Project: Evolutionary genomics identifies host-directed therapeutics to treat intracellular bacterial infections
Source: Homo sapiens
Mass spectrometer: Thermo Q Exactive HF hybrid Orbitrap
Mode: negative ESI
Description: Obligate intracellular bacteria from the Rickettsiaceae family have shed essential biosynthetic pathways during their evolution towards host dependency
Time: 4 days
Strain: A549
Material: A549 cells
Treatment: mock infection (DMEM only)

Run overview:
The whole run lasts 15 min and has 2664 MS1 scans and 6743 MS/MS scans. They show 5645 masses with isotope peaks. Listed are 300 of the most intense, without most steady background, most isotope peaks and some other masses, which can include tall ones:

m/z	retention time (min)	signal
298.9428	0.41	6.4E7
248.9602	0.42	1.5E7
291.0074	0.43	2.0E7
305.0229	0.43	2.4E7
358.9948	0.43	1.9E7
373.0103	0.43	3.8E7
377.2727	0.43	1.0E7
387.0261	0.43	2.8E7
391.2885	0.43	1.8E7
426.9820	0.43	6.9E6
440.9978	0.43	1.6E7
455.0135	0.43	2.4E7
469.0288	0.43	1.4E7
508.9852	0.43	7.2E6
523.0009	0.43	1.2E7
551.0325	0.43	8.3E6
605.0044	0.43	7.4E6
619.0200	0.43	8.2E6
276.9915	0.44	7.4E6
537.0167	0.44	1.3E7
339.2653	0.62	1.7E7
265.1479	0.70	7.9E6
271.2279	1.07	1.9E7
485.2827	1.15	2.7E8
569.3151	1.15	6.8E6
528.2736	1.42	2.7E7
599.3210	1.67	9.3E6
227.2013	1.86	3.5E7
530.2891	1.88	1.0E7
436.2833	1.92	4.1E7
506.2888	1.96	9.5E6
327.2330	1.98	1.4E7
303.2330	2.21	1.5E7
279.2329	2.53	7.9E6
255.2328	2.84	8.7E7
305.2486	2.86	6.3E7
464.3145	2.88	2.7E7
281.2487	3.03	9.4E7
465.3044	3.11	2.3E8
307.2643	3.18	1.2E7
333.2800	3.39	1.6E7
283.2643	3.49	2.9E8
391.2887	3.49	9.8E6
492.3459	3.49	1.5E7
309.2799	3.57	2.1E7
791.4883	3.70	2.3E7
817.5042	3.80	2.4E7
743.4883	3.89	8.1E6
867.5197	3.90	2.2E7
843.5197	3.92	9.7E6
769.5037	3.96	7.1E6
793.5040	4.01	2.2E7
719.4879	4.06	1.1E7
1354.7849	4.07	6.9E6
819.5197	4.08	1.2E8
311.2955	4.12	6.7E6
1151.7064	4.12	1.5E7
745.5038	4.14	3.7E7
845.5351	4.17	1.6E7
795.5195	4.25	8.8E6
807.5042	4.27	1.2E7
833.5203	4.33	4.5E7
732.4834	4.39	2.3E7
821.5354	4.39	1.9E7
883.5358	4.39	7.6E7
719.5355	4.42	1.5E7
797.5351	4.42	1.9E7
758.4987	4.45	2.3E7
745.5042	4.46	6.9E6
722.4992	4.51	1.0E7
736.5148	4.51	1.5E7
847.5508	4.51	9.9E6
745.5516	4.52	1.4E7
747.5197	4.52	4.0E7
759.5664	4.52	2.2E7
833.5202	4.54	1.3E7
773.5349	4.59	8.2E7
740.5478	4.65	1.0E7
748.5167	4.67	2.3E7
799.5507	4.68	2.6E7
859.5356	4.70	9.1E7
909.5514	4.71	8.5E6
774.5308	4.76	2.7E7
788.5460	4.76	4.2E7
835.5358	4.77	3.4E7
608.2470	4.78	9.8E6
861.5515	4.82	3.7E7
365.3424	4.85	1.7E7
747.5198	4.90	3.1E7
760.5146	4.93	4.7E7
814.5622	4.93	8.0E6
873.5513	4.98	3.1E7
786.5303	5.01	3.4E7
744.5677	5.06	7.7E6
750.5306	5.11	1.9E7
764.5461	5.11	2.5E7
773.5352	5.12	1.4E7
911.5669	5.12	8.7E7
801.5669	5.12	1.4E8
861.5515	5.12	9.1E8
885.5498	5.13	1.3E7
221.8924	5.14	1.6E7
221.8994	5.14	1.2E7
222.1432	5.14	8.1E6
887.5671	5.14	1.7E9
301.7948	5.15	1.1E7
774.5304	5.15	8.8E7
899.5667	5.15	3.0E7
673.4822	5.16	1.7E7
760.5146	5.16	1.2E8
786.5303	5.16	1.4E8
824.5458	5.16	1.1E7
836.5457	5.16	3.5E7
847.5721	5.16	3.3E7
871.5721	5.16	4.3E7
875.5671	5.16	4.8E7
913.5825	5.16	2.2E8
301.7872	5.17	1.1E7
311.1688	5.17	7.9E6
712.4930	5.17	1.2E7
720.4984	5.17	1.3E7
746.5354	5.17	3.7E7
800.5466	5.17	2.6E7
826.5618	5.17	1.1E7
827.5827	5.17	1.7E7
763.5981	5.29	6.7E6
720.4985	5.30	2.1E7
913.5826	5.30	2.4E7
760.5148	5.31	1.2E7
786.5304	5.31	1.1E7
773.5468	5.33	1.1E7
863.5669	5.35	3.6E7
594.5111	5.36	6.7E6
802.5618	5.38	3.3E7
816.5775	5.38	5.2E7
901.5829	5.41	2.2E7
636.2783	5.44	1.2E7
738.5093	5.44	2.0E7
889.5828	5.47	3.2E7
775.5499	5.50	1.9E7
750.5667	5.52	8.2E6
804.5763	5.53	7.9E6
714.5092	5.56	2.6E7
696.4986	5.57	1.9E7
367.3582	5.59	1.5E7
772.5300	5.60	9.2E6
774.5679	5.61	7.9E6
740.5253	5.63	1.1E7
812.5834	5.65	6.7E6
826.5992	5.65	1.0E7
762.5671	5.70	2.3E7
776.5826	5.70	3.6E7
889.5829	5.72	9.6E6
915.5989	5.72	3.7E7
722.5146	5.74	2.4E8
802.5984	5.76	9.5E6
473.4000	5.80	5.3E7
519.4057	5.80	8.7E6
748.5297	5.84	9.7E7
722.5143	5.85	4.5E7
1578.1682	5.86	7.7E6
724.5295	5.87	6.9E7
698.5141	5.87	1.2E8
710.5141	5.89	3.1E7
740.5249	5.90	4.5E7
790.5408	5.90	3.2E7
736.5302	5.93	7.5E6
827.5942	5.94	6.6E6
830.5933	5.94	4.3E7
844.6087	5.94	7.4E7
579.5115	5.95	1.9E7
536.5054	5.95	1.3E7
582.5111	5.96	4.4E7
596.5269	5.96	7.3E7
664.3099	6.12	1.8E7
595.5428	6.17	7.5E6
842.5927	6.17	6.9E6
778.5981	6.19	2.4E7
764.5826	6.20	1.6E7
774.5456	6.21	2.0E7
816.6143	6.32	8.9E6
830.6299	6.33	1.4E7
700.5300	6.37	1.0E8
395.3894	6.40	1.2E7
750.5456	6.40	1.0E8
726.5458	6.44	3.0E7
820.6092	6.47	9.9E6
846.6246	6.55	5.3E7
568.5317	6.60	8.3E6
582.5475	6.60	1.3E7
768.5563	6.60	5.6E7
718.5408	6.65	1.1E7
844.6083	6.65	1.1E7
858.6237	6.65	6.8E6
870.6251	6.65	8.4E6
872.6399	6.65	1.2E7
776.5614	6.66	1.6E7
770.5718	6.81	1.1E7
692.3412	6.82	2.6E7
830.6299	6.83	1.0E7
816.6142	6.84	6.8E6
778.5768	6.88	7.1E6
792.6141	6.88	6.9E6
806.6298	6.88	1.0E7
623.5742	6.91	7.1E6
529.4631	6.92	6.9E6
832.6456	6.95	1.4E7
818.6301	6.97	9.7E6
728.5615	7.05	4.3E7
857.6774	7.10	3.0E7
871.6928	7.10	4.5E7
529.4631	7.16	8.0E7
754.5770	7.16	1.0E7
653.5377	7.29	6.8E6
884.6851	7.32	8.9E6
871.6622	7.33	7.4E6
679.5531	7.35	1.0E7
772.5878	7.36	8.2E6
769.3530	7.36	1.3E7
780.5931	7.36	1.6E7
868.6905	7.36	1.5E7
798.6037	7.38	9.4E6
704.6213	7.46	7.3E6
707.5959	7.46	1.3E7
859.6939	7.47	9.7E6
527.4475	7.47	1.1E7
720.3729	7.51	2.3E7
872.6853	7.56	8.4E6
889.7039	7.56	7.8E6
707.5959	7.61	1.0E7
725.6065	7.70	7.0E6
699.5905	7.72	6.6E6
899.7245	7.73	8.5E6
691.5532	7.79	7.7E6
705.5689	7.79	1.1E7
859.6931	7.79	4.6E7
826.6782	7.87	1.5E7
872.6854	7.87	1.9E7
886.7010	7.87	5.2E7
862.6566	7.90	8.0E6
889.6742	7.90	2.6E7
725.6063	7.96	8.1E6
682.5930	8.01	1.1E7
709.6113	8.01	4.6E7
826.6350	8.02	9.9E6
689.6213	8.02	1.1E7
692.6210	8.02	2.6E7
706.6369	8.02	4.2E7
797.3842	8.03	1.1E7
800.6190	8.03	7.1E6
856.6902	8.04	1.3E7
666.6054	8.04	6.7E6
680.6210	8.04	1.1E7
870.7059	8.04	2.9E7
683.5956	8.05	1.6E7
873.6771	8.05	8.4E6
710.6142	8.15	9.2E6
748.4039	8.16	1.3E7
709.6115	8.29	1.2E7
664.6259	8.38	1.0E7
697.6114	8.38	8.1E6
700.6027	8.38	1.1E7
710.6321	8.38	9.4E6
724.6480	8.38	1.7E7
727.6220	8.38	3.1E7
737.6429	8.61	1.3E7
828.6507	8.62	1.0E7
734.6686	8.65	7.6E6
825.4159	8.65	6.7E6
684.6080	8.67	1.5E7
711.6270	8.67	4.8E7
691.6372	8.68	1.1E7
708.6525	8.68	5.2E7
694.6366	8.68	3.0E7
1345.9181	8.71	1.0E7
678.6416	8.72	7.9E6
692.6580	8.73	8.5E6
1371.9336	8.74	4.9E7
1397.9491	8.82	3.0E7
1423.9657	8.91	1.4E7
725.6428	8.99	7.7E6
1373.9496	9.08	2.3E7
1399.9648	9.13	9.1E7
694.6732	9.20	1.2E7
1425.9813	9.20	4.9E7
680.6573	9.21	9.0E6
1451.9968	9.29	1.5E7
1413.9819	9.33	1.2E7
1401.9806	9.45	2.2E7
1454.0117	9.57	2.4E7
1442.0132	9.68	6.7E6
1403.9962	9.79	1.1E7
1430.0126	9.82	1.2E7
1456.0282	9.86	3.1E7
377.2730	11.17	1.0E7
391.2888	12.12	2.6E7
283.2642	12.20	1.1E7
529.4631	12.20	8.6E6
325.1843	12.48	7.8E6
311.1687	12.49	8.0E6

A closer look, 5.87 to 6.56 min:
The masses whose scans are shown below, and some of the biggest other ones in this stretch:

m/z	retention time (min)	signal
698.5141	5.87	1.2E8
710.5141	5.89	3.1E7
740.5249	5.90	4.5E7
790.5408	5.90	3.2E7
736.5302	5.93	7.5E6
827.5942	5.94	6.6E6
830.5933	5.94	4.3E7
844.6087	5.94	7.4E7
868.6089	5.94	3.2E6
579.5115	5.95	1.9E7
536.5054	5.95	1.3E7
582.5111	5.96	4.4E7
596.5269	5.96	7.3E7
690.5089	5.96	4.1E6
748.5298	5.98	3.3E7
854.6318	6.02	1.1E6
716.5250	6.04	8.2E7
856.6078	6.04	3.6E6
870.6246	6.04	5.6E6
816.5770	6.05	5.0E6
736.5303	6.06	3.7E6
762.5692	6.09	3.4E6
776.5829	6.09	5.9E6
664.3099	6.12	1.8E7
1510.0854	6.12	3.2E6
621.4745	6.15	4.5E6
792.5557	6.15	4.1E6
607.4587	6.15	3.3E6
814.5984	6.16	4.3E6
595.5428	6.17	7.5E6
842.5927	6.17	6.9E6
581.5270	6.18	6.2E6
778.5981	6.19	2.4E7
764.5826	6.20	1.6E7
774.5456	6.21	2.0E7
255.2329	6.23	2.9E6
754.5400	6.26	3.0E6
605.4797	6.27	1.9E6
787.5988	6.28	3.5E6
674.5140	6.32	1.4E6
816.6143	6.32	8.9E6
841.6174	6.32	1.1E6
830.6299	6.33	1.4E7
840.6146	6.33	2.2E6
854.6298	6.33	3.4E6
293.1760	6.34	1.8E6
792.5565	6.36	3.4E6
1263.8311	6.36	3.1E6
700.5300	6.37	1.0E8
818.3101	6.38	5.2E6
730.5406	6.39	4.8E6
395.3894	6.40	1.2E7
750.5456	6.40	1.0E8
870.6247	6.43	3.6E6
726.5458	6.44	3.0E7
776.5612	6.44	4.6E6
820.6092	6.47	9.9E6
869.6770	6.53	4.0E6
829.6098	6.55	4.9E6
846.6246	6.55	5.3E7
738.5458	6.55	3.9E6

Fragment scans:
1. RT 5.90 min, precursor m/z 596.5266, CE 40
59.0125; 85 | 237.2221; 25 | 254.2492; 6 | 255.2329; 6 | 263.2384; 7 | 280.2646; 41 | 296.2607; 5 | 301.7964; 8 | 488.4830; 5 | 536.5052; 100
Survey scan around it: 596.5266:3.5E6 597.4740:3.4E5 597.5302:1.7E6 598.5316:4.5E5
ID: Composition C36H70NO5-; not identified further. Class: Sphingolipids.
Assigned peaks: 237.2221 C16H29O- | 254.2492 C16H32NO- | 255.2329 C16H31O2- | 263.2384 C18H31O- | 280.2646 C18H34NO- | 488.4830 C33H62NO- | 536.5052 C34H66NO3-

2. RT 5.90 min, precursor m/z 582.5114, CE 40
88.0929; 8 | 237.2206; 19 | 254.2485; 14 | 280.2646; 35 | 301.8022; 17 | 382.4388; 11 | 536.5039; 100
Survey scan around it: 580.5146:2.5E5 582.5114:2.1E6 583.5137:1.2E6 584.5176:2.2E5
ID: Elutes with scan 1, and the two masses fit one molecule, C34H67NO3, as [M+CH3COO]- there and [M+HCOO]- here. The ion is then C35H68NO5-.
Assigned peaks: 254.2485 C16H32NO- | 280.2646 C18H34NO- | 536.5039 C34H66NO3-

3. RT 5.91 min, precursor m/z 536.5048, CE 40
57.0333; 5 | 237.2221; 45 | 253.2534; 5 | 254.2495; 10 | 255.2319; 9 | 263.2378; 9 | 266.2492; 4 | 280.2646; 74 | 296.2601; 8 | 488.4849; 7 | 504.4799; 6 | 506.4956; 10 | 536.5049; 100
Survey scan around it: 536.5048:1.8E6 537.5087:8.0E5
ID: Comes out with scan 1, and the two masses fit one molecule, C34H67NO3, as [M+CH3COO]- there and [M-H]- here. [M-H]- of Cer 34:1;O2, C34H67NO3; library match, given at the level the spectrum supports. Compound class: ceramide.
Assigned peaks: 237.2221 C16H29O- | 254.2495 C16H32NO- | 255.2319 C16H31O2- | 263.2378 C18H31O- | 280.2646 C18H34NO- | 536.5049 C34H66NO3- precursor

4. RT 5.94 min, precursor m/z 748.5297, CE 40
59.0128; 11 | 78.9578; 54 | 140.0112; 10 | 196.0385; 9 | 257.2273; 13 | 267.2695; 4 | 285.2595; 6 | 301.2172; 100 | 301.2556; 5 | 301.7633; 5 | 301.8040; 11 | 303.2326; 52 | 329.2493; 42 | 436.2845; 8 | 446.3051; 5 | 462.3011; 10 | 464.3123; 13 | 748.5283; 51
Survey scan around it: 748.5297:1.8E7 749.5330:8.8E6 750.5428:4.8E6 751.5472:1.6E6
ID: C43H75NO7P-; most likely C43H76NO7P as [M-H]-. No structure assigned. Class: Glycerophospholipids.
Assigned peaks: 59.0128 C2H3O2- | 140.0112 C2H7NO4P- | 196.0385 C5H11NO5P- | 257.2273 C19H29- | 267.2695 C18H35O- | 301.2172 C20H29O2- | 303.2326 C20H31O2- | 748.5283 C43H75NO7P- precursor

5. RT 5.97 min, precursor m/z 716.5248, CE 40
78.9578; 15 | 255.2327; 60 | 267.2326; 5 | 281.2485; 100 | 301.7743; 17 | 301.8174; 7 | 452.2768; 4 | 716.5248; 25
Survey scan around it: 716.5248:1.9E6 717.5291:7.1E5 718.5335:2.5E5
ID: Level 3: PE 16:0_18:1 | C39H76NO8P | [M-H]-.
Assigned peaks: 255.2327 C16H31O2- | 267.2326 C17H31O2- | 281.2485 C18H33O2- | 452.2768 C21H43NO7P- | 716.5248 C39H75NO8P- precursor

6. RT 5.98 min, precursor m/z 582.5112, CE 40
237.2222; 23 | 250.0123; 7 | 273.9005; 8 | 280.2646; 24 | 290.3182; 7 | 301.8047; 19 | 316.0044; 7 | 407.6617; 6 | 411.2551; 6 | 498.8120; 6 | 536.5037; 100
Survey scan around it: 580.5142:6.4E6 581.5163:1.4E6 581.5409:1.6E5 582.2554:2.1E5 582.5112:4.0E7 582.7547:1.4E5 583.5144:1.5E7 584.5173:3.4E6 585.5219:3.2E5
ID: Comes out with scan 3, and the two masses fit one molecule, C34H67NO3, as [M-H]- there and [M+HCOO]- here. The ion is then C35H68NO5-.
Assigned peaks: 237.2222 C16H29O- | 280.2646 C18H34NO- | 536.5037 C34H66NO3-

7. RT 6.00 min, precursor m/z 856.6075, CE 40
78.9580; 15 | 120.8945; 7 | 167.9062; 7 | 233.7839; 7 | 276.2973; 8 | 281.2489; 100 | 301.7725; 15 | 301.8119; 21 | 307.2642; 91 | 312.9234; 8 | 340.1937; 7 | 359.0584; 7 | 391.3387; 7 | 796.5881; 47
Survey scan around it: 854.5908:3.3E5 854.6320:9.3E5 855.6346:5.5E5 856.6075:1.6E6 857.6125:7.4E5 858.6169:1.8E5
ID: [M+HCOO]- of PC 18:1_20:2, C46H86NO8P (rule-based lipid annotation).
Assigned peaks: 78.9580 O3P- | 281.2489 C18H33O2- | 307.2642 C20H35O2-

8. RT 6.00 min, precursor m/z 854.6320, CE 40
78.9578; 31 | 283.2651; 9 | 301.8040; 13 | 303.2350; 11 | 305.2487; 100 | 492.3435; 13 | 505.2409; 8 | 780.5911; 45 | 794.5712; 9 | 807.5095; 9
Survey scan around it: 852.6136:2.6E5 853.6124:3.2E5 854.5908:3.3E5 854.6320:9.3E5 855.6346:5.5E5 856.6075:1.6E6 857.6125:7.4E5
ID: C48H89NO9P-; most likely C46H86NO7P as [M+CH3COO]-. No structure assigned. Class: Glycerophospholipids.
Assigned peaks: 305.2487 C20H33O2- | 492.3435 C29H48O6-• | 780.5911 C45H83NO7P- | 794.5712 C45H81NO8P-

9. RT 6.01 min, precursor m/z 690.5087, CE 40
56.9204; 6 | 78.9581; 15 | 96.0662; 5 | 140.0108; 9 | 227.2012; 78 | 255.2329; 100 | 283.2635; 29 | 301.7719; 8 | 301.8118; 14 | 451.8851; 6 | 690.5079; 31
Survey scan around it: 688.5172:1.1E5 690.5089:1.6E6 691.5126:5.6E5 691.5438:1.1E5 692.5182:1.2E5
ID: Lipid: PE 16:0_16:0 (C37H74NO8P, [M-H]-).
Assigned peaks: 78.9581 O3P- | 140.0108 C2H7NO4P- | 227.2012 C14H27O2- | 255.2329 C16H31O2- | 283.2635 C18H35O2- | 690.5079 C37H73NO8P- precursor

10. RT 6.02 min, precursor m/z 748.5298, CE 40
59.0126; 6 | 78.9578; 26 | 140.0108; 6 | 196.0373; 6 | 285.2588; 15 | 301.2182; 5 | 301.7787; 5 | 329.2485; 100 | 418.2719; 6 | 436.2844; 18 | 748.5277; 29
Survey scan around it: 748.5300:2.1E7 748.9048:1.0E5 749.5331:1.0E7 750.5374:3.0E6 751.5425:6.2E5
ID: Composition C43H75NO7P-; not identified further. Class: Glycerophospholipids.
Assigned peaks: 140.0108 C2H7NO4P- | 196.0373 C5H11NO5P- | 285.2588 C21H33- | 329.2485 C22H33O2- | 418.2719 C21H41NO5P- | 748.5277 C43H75NO7P- precursor

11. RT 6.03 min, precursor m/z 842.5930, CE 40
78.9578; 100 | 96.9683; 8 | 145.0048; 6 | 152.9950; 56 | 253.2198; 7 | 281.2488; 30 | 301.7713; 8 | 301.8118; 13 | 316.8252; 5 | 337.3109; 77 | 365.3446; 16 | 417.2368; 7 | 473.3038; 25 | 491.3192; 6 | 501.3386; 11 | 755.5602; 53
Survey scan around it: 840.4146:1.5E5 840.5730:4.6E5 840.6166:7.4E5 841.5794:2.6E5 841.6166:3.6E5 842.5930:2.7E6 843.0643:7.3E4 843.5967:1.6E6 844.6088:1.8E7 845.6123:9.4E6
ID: [M-H]- of PS 18:1_22:1, C46H86NO10P (rule-based lipid annotation).
Assigned peaks: 145.0048 C5H6O3P- | 152.9950 C3H6O5P- | 281.2488 C18H33O2- | 337.3109 C22H41O2- | 473.3038 C25H46O6P- | 755.5602 C43H80O8P-

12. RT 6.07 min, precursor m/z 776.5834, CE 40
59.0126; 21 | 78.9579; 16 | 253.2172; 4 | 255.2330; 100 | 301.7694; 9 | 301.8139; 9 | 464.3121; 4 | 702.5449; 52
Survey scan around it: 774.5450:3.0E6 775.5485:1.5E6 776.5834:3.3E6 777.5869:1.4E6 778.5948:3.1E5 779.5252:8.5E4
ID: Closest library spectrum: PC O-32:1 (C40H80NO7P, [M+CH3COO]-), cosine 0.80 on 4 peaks; too weak to name it.

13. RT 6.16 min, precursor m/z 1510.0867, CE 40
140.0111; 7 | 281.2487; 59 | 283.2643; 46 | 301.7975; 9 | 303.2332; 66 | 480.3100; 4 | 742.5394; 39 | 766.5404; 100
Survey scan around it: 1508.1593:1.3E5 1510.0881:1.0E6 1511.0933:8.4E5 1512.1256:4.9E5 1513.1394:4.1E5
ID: Ion formula probably C84H155N2O16P2-. This ion alone may not settle the call.
Assigned peaks: 140.0111 C2H7NO4P- | 281.2487 C18H33O2- | 283.2643 C18H35O2- | 303.2332 C20H31O2-

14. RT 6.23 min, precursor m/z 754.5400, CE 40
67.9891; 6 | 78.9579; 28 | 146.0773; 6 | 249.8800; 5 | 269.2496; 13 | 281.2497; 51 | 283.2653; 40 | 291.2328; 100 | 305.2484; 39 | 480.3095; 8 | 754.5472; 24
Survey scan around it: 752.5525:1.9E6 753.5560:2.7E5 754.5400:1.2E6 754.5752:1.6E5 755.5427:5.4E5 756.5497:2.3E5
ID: C42H77NO8P-; most likely C42H78NO8P as [M-H]-. No structure assigned. Class: Glycerophospholipids. A better scan would help confirm this.
Assigned peaks: 291.2328 C19H31O2- | 305.2484 C20H33O2- | 480.3095 C23H47NO7P-

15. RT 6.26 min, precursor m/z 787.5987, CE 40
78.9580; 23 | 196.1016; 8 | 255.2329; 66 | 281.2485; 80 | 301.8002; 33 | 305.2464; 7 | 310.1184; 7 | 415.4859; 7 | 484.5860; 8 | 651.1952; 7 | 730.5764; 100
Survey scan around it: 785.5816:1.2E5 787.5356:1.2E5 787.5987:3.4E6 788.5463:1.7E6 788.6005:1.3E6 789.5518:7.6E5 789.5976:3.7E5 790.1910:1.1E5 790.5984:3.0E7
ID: Tentatively the lipid SM 36:2;O2 (C41H81N2O6P, [M+CH3COO]-).
Assigned peaks: 78.9580 O3P- | 255.2329 C16H31O2- | 281.2485 C18H33O2- | 730.5764 C41H81NO7P-

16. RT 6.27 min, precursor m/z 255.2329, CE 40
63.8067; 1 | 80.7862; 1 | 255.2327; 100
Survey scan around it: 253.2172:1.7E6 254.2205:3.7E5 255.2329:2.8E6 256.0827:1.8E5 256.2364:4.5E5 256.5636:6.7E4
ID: Ion formula probably C16H31O2-. A better scan would help confirm this.

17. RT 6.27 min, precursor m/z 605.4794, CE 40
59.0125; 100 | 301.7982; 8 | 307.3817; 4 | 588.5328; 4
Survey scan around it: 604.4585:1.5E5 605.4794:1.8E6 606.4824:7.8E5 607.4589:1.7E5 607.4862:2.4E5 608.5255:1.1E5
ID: Ion formula probably C37H65O6-. A better scan would help confirm this.

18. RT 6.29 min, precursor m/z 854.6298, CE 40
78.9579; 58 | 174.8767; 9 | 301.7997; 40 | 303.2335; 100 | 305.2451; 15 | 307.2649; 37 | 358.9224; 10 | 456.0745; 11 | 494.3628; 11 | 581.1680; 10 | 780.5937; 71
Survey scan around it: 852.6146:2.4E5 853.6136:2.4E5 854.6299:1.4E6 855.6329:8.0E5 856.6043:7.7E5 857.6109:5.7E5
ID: Composition C48H89NO9P-; not identified further.

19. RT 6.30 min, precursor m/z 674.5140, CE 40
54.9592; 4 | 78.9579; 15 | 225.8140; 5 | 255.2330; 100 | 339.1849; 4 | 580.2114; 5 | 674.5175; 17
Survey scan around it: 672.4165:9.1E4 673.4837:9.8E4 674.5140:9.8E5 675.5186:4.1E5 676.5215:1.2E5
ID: Tentatively the lipid PE O-32:1 (C37H74NO7P, [M-H]-).
Assigned peaks: 255.2330 C16H31O2- | 674.5175 C37H73NO7P- precursor

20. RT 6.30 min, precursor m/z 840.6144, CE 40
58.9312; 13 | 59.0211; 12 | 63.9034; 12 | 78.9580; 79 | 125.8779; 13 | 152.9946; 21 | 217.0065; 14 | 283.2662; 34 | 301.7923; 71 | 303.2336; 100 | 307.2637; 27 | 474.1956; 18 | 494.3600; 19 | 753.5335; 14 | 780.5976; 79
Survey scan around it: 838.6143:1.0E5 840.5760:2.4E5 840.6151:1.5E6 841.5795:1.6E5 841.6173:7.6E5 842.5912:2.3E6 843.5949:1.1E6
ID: Composition C47H87NO9P-; not identified further. A better scan would help confirm this.

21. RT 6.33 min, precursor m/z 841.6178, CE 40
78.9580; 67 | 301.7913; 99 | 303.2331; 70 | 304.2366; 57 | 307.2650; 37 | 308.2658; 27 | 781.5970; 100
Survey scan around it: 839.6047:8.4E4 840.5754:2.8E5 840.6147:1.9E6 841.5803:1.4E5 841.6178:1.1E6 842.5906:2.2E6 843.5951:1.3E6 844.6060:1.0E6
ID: Tentatively the lipid PC O-38:4 (C46H86NO7P, [M+HCOO]-). What was isolated is the M+1 isotope of that ion.

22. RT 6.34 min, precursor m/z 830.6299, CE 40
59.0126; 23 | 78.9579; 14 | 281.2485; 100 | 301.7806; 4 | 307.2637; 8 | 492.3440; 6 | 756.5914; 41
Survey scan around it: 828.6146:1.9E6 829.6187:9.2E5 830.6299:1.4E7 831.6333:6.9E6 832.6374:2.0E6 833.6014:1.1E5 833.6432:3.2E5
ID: Level 3: C44H86NO7P | [M+CH3COO]- | PC O-36:2 or isomer. Compound class: ether phosphatidylcholine.
Assigned peaks: 281.2485 C18H33O2- | 307.2637 C20H35O2- | 756.5914 C43H83NO7P-

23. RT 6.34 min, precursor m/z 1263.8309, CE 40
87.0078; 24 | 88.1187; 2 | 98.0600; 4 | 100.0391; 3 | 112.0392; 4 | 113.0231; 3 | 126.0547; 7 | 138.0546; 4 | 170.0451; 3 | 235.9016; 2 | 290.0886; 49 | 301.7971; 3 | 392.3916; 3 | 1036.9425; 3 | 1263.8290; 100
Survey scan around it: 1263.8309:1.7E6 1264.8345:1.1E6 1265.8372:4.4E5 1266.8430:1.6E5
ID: C65H119N2O21-; most likely C65H120N2O21 as [M-H]-. No structure assigned. Class: Sphingolipids.
Assigned peaks: 87.0078 C3H3O3- | 170.0451 C7H8NO4- | 290.0886 C11H16NO8- | 1263.8290 C65H119N2O21- precursor
Candidates for C65H120N2O21 [M-H]-, with the chance of each: 28% GM3 d18:1/24:0, CCCCCCCCCCCCCC=CC(O)C(COC1OC(CO)C(OC2OC(CO)C(O)C(OC3(C(=O)O)CC(O)C(NC(C)=O)C(C(O)C(O)CO)O3)C2O)C(O)C1O)NC(=O)CCCCCCCCCCCCCCCCCCCCCCC | 10% GM3 d20:1/22:0, CCCCCCCCCCCCCCCC=CC(O)C(COC1OC(CO)C(OC2OC(CO)C(O)C(OC3(C(=O)O)CC(O)C(NC(C)=O)C(C(O)C(O)CO)O3)C2O)C(O)C1O)NC(=O)CCCCCCCCCCCCCCCCCCCCC | 62% none of these

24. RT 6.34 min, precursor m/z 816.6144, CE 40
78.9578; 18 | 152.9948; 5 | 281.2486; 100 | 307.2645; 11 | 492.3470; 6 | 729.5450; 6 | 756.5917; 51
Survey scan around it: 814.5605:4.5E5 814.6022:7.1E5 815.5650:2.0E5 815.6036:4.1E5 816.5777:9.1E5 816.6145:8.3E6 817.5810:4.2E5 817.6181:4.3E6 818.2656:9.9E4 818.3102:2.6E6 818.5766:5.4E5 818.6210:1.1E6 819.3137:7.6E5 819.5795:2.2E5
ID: Appears at about the same time as scan 22, and the two masses fit one molecule, C44H86NO7P, as [M+CH3COO]- there and [M+HCOO]- here. So this ion is probably C45H87NO9P-.
Assigned peaks: 152.9948 C3H6O5P- | 281.2486 C18H33O2- | 307.2645 C20H35O2- | 756.5917 C43H83NO7P-

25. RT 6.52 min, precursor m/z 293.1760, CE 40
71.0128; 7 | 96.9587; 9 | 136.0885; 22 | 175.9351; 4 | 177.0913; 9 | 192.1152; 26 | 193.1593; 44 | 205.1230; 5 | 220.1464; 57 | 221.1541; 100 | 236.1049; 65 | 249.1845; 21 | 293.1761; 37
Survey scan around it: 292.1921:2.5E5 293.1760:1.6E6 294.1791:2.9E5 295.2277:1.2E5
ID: The ion is best explained as C17H25O4-.
Assigned peaks: 71.0128 C3H3O2- | 136.0885 C9H12O-• | 177.0913 C11H13O2- | 192.1152 C12H16O2-• | 193.1593 C13H21O- | 205.1230 C13H17O2- | 220.1464 C14H20O2-• | 221.1541 C14H21O2- | 236.1049 C13H16O4-• | 293.1761 C17H25O4- precursor

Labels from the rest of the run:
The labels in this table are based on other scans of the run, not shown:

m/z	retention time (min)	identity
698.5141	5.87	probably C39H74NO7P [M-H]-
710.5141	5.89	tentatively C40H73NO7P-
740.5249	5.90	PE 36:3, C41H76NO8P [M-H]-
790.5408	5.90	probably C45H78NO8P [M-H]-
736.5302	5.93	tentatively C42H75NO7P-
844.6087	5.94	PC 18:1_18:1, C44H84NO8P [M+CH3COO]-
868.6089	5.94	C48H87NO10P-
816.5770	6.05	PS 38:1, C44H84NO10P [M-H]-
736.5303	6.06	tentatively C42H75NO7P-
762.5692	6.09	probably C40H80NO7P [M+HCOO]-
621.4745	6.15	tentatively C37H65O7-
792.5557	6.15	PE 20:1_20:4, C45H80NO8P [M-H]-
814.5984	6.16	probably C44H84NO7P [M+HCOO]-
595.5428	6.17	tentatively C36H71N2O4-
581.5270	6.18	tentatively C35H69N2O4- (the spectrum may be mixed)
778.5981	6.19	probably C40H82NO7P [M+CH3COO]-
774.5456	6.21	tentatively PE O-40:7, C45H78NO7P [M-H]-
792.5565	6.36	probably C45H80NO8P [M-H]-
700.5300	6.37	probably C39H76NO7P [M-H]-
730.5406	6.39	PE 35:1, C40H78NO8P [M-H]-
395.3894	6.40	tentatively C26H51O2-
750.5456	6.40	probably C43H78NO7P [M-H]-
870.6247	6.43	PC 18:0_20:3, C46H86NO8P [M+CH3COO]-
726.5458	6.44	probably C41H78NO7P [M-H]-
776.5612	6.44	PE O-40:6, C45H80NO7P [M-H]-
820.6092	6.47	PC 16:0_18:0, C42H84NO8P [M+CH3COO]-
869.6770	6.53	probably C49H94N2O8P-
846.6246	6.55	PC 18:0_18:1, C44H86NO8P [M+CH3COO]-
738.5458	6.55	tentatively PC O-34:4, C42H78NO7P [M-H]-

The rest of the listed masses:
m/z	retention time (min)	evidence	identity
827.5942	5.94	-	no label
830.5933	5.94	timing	probably [M+HCOO]- of the molecule that gives 844.6087 (PC 18:1_18:1)
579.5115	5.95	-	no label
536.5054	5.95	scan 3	putatively Cer 34:1;O2, C34H67NO3 [M-H]-
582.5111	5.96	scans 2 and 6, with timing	probably [M+HCOO]- of the molecule that gives 536.5054 (putatively Cer 34:1;O2)
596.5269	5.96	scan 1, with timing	probably [M+CH3COO]- of the molecule that gives 536.5054 (putatively Cer 34:1;O2)
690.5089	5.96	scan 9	PE 16:0_16:0, C37H74NO8P [M-H]-
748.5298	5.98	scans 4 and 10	probably C43H76NO7P [M-H]-
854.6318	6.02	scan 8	probably C46H86NO7P [M+CH3COO]-
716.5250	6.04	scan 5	PE 16:0_18:1, C39H76NO8P [M-H]-
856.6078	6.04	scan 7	PC 18:1_20:2, C46H86NO8P [M+HCOO]-
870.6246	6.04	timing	probably [M+CH3COO]- of the molecule that gives 856.6078 (PC 18:1_20:2)
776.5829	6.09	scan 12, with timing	probably [M+CH3COO]- of the molecule that gives 762.5692 (C40H80NO7P)
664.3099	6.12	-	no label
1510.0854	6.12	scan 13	tentatively C84H155N2O16P2-
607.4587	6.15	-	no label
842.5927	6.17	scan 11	PS 18:1_22:1, C46H86NO10P [M-H]-
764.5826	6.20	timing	probably [M+HCOO]- of the molecule that gives 778.5981 (C40H82NO7P)
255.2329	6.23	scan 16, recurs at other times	tentatively C16H31O2- (perhaps background, or a peak's tail)
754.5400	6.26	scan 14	probably C42H78NO8P [M-H]-
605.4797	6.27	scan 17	tentatively C37H65O6-
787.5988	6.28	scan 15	tentatively SM 36:2;O2, C41H81N2O6P [M+CH3COO]-
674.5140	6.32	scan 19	tentatively PE O-32:1, C37H74NO7P [M-H]-
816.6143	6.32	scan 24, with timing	probably [M+HCOO]- of the molecule that gives 830.6299 (tentatively PC O-36:2 or an isomer)
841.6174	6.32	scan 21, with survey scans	probably an isotope peak of 840.6146
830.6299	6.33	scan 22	tentatively PC O-36:2 or an isomer, C44H86NO7P [M+CH3COO]-
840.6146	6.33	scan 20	probably C47H87NO9P-
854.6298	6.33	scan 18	probably C48H89NO9P-
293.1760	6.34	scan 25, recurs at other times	C17H25O4- (perhaps background, or a peak's tail)
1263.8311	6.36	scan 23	probably C65H120N2O21 [M-H]-
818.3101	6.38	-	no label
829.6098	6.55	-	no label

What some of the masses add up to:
- At 5.94 min, 2 masses probably come from one molecule, PC 18:1_18:1 (C44H84NO8P): 844.6087 [M+CH3COO]- and 830.5933 [M+HCOO]-.
- At 5.95 min, 3 masses probably come from one molecule, putatively Cer 34:1;O2 (C34H67NO3): 536.5054 [M-H]-, 582.5111 [M+HCOO]- and 596.5269 [M+CH3COO]-.
- At 6.04 min, 2 masses probably come from one molecule, PC 18:1_20:2 (C46H86NO8P): 856.6078 [M+HCOO]- and 870.6246 [M+CH3COO]-.
- At 6.09 min, 2 masses probably come from one molecule, C40H80NO7P: 762.5692 [M+HCOO]- and 776.5829 [M+CH3COO]-.
- At 6.19 min, 2 masses probably come from one molecule, C40H82NO7P: 778.5981 [M+CH3COO]- and 764.5826 [M+HCOO]-.
- At 6.33 min, 2 masses probably come from one molecule, tentatively PC O-36:2 or an isomer (C44H86NO7P): 830.6299 [M+CH3COO]- and 816.6143 [M+HCOO]-.